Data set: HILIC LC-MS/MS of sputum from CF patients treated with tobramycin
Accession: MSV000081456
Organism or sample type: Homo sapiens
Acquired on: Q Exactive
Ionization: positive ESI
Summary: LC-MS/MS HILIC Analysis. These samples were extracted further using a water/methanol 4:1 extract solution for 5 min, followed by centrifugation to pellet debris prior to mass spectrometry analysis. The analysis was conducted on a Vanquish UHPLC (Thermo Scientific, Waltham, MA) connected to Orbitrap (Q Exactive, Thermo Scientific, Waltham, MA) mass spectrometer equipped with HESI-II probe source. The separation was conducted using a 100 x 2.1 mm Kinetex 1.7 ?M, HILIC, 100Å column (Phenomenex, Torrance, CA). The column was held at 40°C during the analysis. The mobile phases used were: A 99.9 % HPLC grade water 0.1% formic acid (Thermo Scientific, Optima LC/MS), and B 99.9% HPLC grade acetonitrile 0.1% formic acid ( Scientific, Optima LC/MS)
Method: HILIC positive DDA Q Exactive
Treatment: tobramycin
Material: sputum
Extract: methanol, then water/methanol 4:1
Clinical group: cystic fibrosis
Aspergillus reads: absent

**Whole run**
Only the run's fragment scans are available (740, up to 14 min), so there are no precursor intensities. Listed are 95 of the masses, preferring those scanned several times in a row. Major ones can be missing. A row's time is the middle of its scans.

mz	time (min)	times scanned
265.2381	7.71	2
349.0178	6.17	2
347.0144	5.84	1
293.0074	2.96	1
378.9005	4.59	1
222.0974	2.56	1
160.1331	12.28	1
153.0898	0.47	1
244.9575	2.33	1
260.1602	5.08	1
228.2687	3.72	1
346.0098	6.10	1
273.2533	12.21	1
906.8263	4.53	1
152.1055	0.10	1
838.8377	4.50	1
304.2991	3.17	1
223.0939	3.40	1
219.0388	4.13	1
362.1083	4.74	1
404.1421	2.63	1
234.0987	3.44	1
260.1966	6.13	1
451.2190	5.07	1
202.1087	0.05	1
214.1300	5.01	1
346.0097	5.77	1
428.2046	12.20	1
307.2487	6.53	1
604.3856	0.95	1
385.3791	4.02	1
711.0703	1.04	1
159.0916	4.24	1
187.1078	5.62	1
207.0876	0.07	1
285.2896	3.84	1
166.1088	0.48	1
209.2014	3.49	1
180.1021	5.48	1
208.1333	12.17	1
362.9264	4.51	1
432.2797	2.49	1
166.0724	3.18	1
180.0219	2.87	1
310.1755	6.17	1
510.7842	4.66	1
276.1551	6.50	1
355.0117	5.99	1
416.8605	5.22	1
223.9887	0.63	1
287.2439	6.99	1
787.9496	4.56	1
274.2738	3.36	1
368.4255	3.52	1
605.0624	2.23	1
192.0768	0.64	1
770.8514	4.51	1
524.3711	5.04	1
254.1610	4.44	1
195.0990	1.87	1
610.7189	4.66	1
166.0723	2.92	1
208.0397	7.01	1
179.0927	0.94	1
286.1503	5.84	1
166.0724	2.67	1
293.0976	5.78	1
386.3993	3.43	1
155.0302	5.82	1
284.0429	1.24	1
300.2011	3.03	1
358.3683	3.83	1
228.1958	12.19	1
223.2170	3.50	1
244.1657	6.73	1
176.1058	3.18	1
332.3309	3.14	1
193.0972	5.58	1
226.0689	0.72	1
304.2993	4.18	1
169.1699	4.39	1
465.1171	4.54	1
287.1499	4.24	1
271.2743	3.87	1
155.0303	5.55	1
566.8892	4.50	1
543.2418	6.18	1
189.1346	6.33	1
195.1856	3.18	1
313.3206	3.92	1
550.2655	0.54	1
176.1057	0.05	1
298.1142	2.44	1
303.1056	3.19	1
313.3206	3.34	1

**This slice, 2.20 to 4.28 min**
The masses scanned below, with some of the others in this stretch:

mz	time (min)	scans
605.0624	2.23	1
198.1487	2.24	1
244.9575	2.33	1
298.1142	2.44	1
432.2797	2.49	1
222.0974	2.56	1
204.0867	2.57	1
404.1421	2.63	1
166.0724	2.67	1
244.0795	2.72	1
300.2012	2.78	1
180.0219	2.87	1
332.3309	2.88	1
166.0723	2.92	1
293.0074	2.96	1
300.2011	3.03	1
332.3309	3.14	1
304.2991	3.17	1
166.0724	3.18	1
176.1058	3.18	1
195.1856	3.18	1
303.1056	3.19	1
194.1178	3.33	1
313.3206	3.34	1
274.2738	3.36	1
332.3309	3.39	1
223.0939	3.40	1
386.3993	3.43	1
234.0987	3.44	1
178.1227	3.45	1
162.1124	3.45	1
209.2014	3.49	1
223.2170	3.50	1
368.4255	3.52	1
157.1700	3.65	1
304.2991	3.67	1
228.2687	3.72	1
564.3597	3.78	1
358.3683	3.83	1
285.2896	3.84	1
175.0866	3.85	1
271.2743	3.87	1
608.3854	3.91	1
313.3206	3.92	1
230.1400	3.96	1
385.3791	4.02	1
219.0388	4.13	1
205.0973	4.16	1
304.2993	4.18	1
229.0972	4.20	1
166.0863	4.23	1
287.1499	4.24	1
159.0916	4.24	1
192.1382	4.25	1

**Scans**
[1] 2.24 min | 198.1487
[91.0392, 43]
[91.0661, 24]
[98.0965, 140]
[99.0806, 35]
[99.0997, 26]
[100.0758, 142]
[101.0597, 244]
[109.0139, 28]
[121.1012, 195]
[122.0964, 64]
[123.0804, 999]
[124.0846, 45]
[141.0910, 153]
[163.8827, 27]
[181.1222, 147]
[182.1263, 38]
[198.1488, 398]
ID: Ion formula C11H20NO2+; adduct and structure open. (p = 1.00).
Assigned peaks: 98.0965 = C6H12N+ (loss of C5H8O2); 100.0758 = C5H10NO+ (loss of C6H10O); 101.0597 = C5H9O2+ (loss of C6H11N); 121.1012 = C9H13+ (loss of C2H7NO2); 122.0964 = C8H12N+ (loss of C3H8O2); 123.0804 = C8H11O+ (loss of C3H9NO); 141.0910 = C8H13O2+ (loss of C3H7N); 181.1222 = C11H17O2+ (loss of NH3); 198.1488 = C11H20NO2+ (precursor)

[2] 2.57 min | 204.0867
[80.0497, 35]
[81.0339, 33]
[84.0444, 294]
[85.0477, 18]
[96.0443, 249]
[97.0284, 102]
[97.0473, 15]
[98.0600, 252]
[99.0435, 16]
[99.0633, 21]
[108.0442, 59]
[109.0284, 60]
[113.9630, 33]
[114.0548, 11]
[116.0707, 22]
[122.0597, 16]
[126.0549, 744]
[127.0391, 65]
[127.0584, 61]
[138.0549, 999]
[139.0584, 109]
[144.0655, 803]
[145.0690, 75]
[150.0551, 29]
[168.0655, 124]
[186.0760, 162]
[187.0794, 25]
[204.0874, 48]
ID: Ion formula C8H14NO5+; adduct and structure open. (p = 1.00). Likely class: Organooxygen compounds.
Assigned peaks: 84.0444 = C4H6NO+ (loss of C4H8O4); 96.0443 = C5H6NO+ (loss of C3H8O4); 97.0284 = C5H5O2+ (loss of C3H9NO3); 98.0600 = C5H8NO+ (loss of C3H6O4); 108.0442 = C6H6NO+; 109.0284 = C6H5O2+; 126.0549 = C6H8NO2+ (loss of C2H6O3); 127.0391 = C6H7O3+ (loss of C2H7NO2); 138.0549 = C7H8NO2+; 144.0655 = C6H10NO3+ (loss of C2H4O2); 168.0655 = C8H10NO3+ (loss of 2 H2O); 186.0760 = C8H12NO4+ (loss of H2O); 204.0874 = C8H14NO5+ (precursor)

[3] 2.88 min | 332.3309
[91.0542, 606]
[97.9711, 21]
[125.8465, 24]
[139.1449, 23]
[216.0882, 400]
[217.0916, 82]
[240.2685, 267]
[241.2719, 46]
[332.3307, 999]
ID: [M]+ of C23H42N: Benzyl-dimethyl-tetradecylammonium, CCCCCCCCCCCCCC[N+](C)(C)Cc1ccccc1, or an isomer much like it. (p = 0.93). Likely class: Benzene and substituted derivatives.
Assigned peaks: 91.0542 = C7H7+; 240.2685 = C16H34N+ (loss of C7H8); 332.3307 = C23H42N+ (precursor)

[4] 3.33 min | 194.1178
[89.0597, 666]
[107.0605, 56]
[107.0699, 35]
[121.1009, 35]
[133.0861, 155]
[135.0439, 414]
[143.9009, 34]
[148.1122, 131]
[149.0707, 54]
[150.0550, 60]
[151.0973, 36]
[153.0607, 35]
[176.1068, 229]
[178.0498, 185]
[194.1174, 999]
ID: Ion formula C11H16NO2+; adduct and structure open. (p = 0.99).
Assigned peaks: 121.1009 = C9H13+ (loss of C2H3NO2); 135.0439 = C8H7O2+ (loss of C3H9N); 148.1122 = C10H14N+ (loss of CH2O2); 150.0550 = C8H8NO2+ (loss of C3H8); 176.1068 = C11H14NO+ (loss of H2O); 194.1174 = C11H16NO2+ (precursor)

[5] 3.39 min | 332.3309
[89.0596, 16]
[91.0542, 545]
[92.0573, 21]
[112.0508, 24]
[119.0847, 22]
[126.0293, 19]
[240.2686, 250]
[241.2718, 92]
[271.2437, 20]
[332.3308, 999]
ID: [M]+ of C23H42N: Benzyl-dimethyl-tetradecylammonium, CCCCCCCCCCCCCC[N+](C)(C)Cc1ccccc1, or an isomer much like it. (p = 0.93). Likely class: Benzene and substituted derivatives.
Assigned peaks: 91.0542 = C7H7+; 240.2686 = C16H34N+ (loss of C7H8); 332.3308 = C23H42N+ (precursor)

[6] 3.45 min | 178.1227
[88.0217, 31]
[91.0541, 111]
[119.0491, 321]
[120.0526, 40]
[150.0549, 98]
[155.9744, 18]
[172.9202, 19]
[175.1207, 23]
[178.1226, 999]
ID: Ion formula C11H16NO+; adduct and structure open. (p = 0.99).
Structure candidates for C11H16NO [M]+, most likely first: 0.10 [(E)-2-(4-hydroxyphenyl)ethenyl]-trimethylazanium, C[N+](C)(C)C=Cc1ccc(O)cc1; 0.04 trimethyl(phenacyl)azanium, C[N+](C)(C)CC(=O)c1ccccc1; 0.86 none of these
Assigned peaks: 91.0541 = C7H7+ (loss of C4H9NO); 119.0491 = C8H7O+ (loss of C3H9N); 178.1226 = C11H16NO+ (precursor)

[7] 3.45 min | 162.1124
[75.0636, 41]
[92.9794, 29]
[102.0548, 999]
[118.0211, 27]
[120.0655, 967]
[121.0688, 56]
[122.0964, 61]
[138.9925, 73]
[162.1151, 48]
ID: Ion formula C7H16NO3+; adduct and structure open. (p = 1.00).
Assigned peaks: 102.0548 = C4H8NO2+ (loss of C3H8O); 120.0655 = C4H10NO3+ (loss of C3H6)

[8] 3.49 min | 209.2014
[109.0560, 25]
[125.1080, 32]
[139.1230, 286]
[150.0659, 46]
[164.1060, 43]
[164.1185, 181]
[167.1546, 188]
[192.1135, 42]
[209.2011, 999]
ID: Ion formula C13H25N2+; adduct and structure open. (p = 0.99).
Assigned peaks: 125.1080 = C7H13N2+ (loss of C6H12); 139.1230 = C8H15N2+ (loss of C5H10); 167.1546 = C10H19N2+ (loss of C3H6); 209.2011 = C13H25N2+ (precursor)

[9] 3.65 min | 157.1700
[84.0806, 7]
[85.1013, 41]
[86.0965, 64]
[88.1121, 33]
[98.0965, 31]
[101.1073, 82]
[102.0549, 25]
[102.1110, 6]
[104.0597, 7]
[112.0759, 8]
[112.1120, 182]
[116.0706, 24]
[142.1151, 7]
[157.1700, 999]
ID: Ion formula C9H21N2+; adduct and structure open. (p = 0.98).
Assigned peaks: 85.1013 = C6H13+ (loss of C3H8N2); 86.0965 = C5H12N+ (loss of C4H9N); 88.1121 = C5H14N+ (loss of C4H7N); 98.0965 = C6H12N+ (loss of C3H9N); 101.1073 = C5H13N2+ (loss of C4H8); 112.1120 = C7H14N+ (loss of C2H7N); 157.1700 = C9H21N2+ (precursor)

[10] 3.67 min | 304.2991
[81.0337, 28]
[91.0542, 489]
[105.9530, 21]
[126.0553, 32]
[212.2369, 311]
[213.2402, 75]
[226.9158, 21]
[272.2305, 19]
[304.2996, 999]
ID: [M]+ of C21H38N: Benzododecinium, CCCCCCCCCCCC[N+](C)(C)Cc1ccccc1, or an isomer much like it. (p = 0.94). Likely class: Benzene and substituted derivatives.
Assigned peaks: 91.0542 = C7H7+; 212.2369 = C14H30N+ (loss of C7H8); 304.2996 = C21H38N+ (precursor)

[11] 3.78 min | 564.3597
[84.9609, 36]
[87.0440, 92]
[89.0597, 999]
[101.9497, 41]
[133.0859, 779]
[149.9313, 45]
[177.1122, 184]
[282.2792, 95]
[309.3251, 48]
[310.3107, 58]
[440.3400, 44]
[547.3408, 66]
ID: [M+NH4]+ of C24H50O13: dodecaethylene glycol, OCCOCCOCCOCCOCCOCCOCCOCCOCCOCCOCCOCCO. (p = 0.96). Likely class: Organooxygen compounds.
Structure candidates for C24H50O13 [M+NH4]+, most likely first: 0.96 dodecaethylene glycol, OCCOCCOCCOCCOCCOCCOCCOCCOCCOCCOCCOCCO; 0.04 none of these
Assigned peaks: 87.0440 = C4H7O2+; 89.0597 = C4H9O2+ (*CCOCCO); 133.0859 = C6H13O3+ (*CCOCCOCCO); 177.1122 = C8H17O4+ (*CCOCCOCCOCCO); 282.2792 = C18H36NO+; 310.3107 = C20H40NO+

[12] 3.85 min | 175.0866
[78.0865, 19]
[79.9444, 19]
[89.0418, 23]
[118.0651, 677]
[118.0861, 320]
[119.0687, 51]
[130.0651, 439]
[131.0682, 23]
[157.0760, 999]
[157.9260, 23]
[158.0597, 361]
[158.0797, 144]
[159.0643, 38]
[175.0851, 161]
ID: C10H11N2O+; most likely C10H10N2O as [M+H]+. No structure assigned. (p = 0.98).
Structure candidates for C10H10N2O [M+H]+, most likely first: 0.33 2-amino-1-(1H-indol-3-yl)ethanone, NCC(=O)c1c[nH]c2ccccc12; 0.67 none of these
Assigned peaks: 118.0651 = C8H8N+ (loss of C2H3NO); 130.0651 = C9H8N+ (loss of CH3NO); 157.0760 = C10H9N2+ (loss of H2O); 158.0597 = C10H8NO+ (loss of NH3); 175.0851 = C10H11N2O+ (precursor)

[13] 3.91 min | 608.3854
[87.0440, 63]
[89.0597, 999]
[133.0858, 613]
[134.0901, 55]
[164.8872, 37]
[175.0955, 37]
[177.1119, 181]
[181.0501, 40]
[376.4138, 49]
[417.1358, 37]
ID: [M+NH4]+ of C26H54O14: HO-PEG13-OH, OCCOCCOCCOCCOCCOCCOCCOCCOCCOCCOCCOCCOCCO. (p = 0.97). Likely class: Organooxygen compounds.
Structure candidates for C26H54O14 [M+NH4]+, most likely first: 0.97 HO-PEG13-OH, OCCOCCOCCOCCOCCOCCOCCOCCOCCOCCOCCOCCOCCO; 0.03 none of these
Assigned peaks: 87.0440 = C4H7O2+; 89.0597 = C4H9O2+ (*CCOCCO); 133.0858 = C6H13O3+ (*CCOCCOCCO); 177.1119 = C8H17O4+ (*CCOCCOCCOCCO)

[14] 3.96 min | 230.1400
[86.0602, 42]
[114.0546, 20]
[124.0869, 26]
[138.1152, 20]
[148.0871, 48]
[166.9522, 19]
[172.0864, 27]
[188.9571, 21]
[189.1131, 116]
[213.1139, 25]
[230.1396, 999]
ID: Ion formula C12H16N5+; adduct and structure open. (p = 1.00).
Assigned peaks: 124.0869 = C6H10N3+ (loss of C6H6N2); 148.0871 = C8H10N3+ (loss of C4H6N2); 172.0864 = C10H10N3+ (loss of C2H6N2); 189.1131 = C10H13N4+ (loss of C2H3N); 213.1139 = C12H13N4+ (loss of NH3); 230.1396 = C12H16N5+ (precursor)

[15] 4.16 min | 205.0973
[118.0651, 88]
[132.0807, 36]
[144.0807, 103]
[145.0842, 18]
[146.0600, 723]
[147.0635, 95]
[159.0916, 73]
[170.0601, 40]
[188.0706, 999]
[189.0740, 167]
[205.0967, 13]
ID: Neutral formula C11H12N2O2 ([M+H]+); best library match Tryptophan, SMILES NC(Cc1c[nH]c2ccccc12)C(=O)O. The spectrum does not separate it from O=C(O)CNCc1c[nH]c2ccccc12. Class: Organoheterocyclic compounds / Indoles and derivatives.
Assigned peaks: 118.0651 = C8H8N+ (loss of C3H5NO2); 132.0807 = C9H10N+ (loss of C2H3NO2); 144.0807 = C10H10N+ (loss of CH3NO2); 146.0600 = C9H8NO+ (loss of C2H5NO); 159.0916 = C10H11N2+ (loss of CH2O2); 170.0601 = C11H8NO+ (loss of H2O + NH3); 188.0706 = C11H10NO2+ (loss of NH3); 205.0967 = C11H13N2O2+ (precursor)

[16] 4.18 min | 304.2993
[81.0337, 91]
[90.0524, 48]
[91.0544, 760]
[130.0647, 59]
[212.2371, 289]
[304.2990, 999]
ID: [M]+ of C21H38N: Benzododecinium, CCCCCCCCCCCC[N+](C)(C)Cc1ccccc1, or an isomer much like it. (p = 0.93). Likely class: Benzene and substituted derivatives.
Assigned peaks: 91.0544 = C7H7+; 212.2371 = C14H30N+ (loss of C7H8); 304.2990 = C21H38N+ (precursor)

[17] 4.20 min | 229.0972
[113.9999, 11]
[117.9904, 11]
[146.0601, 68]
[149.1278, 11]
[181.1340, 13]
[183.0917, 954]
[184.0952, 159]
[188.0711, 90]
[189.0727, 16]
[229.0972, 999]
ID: Ion formula probably C13H13N2O2+. (p = 0.76).
Assigned peaks: 146.0601 = C9H8NO+ (loss of C4H5NO); 183.0917 = C12H11N2+ (loss of CH2O2); 188.0711 = C11H10NO2+ (loss of C2H3N); 229.0972 = C13H13N2O2+ (precursor)

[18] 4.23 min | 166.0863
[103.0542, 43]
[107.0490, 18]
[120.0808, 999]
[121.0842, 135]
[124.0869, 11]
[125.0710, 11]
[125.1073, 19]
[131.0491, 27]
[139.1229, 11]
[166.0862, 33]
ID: [M+H]+ of C9H11NO2: Phenylalanine, NC(Cc1ccccc1)C(=O)O. (p = 0.93). Likely class: Carboxylic acids and derivatives.
Structure candidates for C9H11NO2 [M+H]+, most likely first: 0.93 Phenylalanine, NC(Cc1ccccc1)C(=O)O; 0.07 none of these
Assigned peaks: 103.0542 = C8H7+ (loss of CH5NO2); 120.0808 = C8H10N+ phenylalanine immonium; 166.0862 = C9H12NO2+ (precursor)

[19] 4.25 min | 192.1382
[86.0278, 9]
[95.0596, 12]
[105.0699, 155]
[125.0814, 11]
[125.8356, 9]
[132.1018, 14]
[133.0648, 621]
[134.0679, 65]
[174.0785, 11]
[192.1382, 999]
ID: Ion formula C12H18NO+; adduct and structure open. (p = 1.00).
Structure candidates for C12H18NO [M]+, most likely first: 0.22 trimethyl-[2-(4-methylphenyl)-2-oxoethyl]azanium, Cc1ccc(C(=O)C[N+](C)(C)C)cc1; 0.78 none of these
Assigned peaks: 105.0699 = C8H9+ (loss of C4H9NO); 133.0648 = C9H9O+ (loss of C3H9N); 192.1382 = C12H18NO+ (precursor)

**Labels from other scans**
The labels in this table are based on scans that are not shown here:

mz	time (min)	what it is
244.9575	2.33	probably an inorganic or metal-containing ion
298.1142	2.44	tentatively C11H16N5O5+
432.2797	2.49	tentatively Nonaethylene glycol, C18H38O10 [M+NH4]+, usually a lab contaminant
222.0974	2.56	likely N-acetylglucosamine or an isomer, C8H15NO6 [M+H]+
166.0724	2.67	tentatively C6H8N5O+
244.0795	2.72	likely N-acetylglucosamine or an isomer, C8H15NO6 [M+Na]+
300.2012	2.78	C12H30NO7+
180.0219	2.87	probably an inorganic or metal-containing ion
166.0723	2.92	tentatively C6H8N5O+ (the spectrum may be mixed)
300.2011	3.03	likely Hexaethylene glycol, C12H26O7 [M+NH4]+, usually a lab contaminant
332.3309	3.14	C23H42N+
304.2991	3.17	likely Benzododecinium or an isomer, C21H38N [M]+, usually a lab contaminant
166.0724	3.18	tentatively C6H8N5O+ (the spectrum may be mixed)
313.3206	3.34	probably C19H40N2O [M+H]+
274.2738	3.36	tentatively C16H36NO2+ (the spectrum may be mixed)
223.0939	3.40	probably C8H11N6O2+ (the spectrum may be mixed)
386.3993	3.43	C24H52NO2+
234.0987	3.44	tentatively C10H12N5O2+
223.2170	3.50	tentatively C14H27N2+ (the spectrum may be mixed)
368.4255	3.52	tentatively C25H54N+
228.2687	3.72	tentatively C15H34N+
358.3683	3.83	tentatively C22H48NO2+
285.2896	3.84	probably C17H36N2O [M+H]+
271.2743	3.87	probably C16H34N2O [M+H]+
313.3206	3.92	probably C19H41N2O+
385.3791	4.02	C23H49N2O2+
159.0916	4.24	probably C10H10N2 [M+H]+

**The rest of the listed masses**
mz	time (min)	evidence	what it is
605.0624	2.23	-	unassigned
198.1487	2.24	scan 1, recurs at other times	C11H20NO2+ (perhaps background, or a peak's tail)
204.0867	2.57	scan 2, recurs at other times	C8H14NO5+ (perhaps background, or a peak's tail)
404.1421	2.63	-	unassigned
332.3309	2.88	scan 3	Benzyl-dimethyl-tetradecylammonium or an isomer, C23H42N [M]+, usually a lab contaminant
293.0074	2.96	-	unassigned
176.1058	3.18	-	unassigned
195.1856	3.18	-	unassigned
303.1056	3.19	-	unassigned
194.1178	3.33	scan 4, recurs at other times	C11H16NO2+ (perhaps background, or a peak's tail)
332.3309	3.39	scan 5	Benzyl-dimethyl-tetradecylammonium or an isomer, C23H42N [M]+, usually a lab contaminant
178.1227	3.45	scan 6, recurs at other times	C11H16NO+ (perhaps background, or a peak's tail)
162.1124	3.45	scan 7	C7H16NO3+
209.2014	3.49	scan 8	C13H25N2+
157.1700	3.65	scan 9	C9H21N2+
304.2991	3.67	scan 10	Benzododecinium or an isomer, C21H38N [M]+, usually a lab contaminant
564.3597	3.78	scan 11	dodecaethylene glycol, C24H50O13 [M+NH4]+, usually a lab contaminant
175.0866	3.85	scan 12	probably C10H10N2O [M+H]+
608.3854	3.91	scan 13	HO-PEG13-OH, C26H54O14 [M+NH4]+, usually a lab contaminant
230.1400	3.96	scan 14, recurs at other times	C12H16N5+ (perhaps background, or a peak's tail)
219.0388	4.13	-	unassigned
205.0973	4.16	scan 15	putatively Tryptophan or an isomer, C11H12N2O2 [M+H]+
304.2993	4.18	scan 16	Benzododecinium or an isomer, C21H38N [M]+, usually a lab contaminant
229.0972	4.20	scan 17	tentatively C13H13N2O2+
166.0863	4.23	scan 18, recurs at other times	Phenylalanine, C9H11NO2 [M+H]+ (perhaps background, or a peak's tail)
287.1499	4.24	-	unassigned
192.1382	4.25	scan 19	C12H18NO+